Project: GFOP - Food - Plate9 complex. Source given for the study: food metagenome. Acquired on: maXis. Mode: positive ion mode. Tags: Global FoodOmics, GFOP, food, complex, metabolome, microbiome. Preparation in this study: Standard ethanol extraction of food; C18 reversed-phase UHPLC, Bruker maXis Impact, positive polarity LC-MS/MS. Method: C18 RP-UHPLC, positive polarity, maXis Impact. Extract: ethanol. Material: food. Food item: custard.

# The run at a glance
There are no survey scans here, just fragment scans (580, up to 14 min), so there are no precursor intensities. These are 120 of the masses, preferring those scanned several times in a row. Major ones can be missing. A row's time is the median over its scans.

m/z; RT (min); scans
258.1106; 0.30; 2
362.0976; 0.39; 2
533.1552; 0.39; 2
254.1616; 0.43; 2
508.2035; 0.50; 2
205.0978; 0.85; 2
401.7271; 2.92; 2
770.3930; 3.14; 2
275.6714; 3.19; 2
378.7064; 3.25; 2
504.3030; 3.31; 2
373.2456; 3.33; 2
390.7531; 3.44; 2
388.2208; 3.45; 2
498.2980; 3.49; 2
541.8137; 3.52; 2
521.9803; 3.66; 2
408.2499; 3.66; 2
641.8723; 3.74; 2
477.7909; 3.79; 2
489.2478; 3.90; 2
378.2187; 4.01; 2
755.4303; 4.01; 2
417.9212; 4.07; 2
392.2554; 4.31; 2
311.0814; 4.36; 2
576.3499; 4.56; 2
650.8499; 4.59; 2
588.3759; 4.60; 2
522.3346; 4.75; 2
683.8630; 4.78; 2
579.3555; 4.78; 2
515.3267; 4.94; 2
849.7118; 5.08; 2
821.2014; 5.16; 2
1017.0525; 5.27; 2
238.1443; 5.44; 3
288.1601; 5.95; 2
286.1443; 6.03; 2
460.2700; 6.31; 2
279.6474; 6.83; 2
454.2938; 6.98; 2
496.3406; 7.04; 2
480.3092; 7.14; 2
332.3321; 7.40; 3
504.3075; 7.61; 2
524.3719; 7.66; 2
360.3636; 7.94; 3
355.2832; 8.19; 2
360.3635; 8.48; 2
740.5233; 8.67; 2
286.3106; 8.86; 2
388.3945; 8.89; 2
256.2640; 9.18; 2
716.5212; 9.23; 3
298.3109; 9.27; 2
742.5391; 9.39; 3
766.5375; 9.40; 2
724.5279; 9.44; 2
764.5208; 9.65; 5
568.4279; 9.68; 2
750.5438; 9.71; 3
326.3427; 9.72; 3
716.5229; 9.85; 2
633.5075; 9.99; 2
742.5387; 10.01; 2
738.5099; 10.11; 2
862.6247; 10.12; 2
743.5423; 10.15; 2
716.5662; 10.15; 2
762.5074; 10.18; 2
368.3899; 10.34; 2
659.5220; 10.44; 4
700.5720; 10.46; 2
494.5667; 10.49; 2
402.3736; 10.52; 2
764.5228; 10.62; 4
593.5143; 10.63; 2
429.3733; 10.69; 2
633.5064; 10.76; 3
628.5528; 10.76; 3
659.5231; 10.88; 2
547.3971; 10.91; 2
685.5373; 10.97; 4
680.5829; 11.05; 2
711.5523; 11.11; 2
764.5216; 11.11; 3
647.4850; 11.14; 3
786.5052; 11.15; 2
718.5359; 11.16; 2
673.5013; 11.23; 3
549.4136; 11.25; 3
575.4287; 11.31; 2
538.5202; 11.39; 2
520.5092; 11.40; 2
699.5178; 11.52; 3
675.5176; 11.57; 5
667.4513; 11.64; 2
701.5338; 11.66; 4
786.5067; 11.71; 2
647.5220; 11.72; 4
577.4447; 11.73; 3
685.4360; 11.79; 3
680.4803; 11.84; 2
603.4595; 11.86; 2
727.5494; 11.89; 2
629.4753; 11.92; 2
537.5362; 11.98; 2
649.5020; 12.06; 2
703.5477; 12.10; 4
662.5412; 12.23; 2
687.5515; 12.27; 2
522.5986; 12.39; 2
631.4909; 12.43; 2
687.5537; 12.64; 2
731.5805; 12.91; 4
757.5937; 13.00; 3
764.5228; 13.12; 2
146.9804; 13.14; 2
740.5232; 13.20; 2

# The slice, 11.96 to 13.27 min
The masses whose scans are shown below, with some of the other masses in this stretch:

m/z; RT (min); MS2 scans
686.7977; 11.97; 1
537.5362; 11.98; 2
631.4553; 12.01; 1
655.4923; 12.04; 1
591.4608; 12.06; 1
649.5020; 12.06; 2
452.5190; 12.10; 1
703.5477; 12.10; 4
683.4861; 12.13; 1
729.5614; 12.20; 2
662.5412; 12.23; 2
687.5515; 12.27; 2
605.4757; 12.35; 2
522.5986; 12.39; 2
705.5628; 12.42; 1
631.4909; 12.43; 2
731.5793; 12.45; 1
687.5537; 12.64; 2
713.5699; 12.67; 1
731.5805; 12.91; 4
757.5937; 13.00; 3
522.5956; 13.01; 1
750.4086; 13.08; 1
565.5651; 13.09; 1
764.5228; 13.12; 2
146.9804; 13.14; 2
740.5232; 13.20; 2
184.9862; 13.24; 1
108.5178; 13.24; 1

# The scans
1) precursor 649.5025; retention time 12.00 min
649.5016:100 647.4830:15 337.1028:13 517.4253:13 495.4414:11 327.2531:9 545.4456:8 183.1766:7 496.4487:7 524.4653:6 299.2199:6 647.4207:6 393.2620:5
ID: Best ion formula, uncertain: C37H70NaO7+. This scan alone may not settle the call.

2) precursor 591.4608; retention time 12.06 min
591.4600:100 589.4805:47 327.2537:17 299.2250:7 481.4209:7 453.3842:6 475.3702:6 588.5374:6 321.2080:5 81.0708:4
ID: Composition C34H64NaO6+; not identified further. This scan alone may not settle the call.

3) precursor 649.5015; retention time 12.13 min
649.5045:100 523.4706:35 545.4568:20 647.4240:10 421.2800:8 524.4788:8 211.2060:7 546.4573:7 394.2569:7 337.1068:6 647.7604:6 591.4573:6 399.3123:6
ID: Best ion formula, uncertain: C37H70NaO7+.
Annotated peaks: 649.5045 = C37H70NaO7+ (precursor) | 523.4706 = C31H64NaO4+ | 399.3123 = C23H43O5+ | 211.2060 = C14H27O+

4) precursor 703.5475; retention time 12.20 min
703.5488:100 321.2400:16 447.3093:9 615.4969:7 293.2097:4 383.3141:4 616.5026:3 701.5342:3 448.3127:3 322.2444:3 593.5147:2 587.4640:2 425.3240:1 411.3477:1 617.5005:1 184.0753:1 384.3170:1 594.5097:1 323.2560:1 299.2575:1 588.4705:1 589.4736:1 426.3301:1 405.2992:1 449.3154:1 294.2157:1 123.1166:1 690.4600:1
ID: Best ion formula, uncertain: C41H76NaO7+.
Annotated peaks: 703.5488 = C41H76NaO7+ (precursor) | 615.4969 = C37H68NaO5+ (C4H8O2 lost) | 587.4640 = C35H64NaO5+ | 447.3093 = C25H44NaO5+ | 425.3240 = C23H46NaO5+ | 411.3477 = C25H47O4+ | 405.2992 = C23H42NaO4+ | 383.3141 = C21H44NaO4+ | 323.2560 = C18H36NaO3+ | 321.2400 = C18H34NaO3+ | 293.2097 = C16H30NaO3+

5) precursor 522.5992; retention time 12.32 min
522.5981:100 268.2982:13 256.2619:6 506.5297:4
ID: Best ion formula, uncertain: C36H76N+. This scan alone may not settle the call.

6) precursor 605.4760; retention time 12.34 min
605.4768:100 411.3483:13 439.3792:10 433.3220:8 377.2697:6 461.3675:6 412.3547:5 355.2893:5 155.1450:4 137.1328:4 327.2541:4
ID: Ion C35H66NaO6+, likely [M+Na]+ of C35H66O6; structure open. Estimated probability 0.96. Likely class: Glycerolipids.
Annotated peaks: 605.4768 = C35H66NaO6+ (precursor) | 439.3792 = C27H51O4+ | 411.3483 = C25H47O4+ | 327.2541 = C19H35O4+ | 137.1328 = C10H17+

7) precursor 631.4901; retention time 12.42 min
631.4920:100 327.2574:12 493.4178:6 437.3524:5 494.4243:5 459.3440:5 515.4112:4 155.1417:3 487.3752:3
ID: Best ion formula, uncertain: C37H68NaO6+. This scan alone may not settle the call.

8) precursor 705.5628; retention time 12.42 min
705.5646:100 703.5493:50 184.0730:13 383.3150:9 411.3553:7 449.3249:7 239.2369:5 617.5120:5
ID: Best ion formula, uncertain: C41H78NaO7+. This scan alone may not settle the call.

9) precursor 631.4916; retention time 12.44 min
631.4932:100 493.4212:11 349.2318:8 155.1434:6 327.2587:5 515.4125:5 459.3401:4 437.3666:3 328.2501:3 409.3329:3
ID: Composition C37H68NaO6+; not identified further. This scan alone may not settle the call.

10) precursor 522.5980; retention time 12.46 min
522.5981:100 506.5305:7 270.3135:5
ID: Composition C36H76N+; not identified further. This scan alone may not settle the call.

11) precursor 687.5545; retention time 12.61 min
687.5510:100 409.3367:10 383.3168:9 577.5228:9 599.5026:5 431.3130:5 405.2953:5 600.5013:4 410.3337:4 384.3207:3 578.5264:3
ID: Composition C41H76NaO6+; not identified further.

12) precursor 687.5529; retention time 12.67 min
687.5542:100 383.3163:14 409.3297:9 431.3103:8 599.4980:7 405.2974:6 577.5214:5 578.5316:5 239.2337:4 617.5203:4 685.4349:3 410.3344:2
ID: Best ion formula, uncertain: C41H76NaO6+. This scan alone may not settle the call. Estimated probability 0.52.
Annotated peaks: 687.5542 = C41H76NaO6+ (precursor) | 577.5214 = C37H69O4+ | 409.3297 = C23H46NaO4+ | 405.2974 = C23H42NaO4+ | 383.3163 = C23H43O4+

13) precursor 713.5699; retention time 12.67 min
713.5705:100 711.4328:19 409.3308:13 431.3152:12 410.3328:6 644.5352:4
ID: Best ion formula, uncertain: C43H78NaO6+. Estimated probability 0.55.

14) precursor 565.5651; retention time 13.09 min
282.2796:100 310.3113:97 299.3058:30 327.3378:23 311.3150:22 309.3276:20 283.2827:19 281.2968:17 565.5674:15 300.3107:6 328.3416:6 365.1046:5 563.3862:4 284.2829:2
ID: Likely N-[2-(hexadecanoylamino)ethyl]octadecanamide, CCCCCCCCCCCCCCCCCC(=O)NCCNC(=O)CCCCCCCCCCCCCCC or a close isomer (C36H72N2O2, [M+H]+). Estimated probability 0.73. Likely class: Fatty Acyls.
Annotated peaks: 565.5674 = C36H73N2O2+ (precursor) | 327.3378 = C20H43N2O+ | 310.3113 = C20H40NO+ | 309.3276 = C20H41N2+ | 299.3058 = C18H39N2O+ | 282.2796 = C18H36NO+

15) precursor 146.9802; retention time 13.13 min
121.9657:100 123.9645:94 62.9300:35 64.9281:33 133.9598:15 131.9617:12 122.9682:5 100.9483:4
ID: Reads as inorganic or metal-containing ion. Estimated probability 0.80.

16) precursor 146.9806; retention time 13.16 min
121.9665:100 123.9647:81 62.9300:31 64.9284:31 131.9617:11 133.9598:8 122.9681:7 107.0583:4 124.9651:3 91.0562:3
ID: Reads as inorganic or metal-containing ion. Estimated probability 0.80.

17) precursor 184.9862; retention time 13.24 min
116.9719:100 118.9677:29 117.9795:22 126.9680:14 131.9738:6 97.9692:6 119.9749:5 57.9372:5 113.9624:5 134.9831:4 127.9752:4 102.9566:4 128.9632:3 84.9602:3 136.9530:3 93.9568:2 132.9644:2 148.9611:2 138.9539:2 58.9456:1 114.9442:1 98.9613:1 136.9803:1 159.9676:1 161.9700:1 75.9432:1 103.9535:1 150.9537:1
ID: Reads as inorganic or metal-containing ion. Estimated probability 0.80.

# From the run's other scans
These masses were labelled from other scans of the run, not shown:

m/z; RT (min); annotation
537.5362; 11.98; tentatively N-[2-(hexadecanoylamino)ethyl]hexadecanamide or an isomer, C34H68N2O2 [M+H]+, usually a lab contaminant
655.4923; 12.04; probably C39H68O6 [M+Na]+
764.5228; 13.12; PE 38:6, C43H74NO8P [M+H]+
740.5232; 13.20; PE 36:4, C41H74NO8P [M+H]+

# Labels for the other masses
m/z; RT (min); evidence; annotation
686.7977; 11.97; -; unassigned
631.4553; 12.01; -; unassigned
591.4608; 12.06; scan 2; probably C34H64NaO6+
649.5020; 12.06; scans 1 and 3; tentatively C37H70NaO7+
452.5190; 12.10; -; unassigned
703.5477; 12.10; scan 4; tentatively C41H76NaO7+
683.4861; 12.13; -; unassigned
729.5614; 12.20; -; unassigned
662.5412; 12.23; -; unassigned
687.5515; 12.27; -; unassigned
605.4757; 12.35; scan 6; probably C35H66O6 [M+Na]+
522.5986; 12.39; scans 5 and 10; tentatively C36H76N+
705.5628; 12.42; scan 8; tentatively C41H78NaO7+
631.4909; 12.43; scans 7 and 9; tentatively C37H68NaO6+
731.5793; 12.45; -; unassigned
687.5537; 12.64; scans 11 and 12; probably C41H76NaO6+
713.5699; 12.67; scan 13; tentatively C43H78NaO6+
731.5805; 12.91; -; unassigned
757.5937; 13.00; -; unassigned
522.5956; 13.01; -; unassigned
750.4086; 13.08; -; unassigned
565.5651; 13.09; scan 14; likely N-[2-(hexadecanoylamino)ethyl]octadecanamide or an isomer, C36H72N2O2 [M+H]+, usually a lab contaminant
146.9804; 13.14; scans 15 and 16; probably an inorganic or metal-containing ion
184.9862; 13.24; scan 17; probably an inorganic or metal-containing ion
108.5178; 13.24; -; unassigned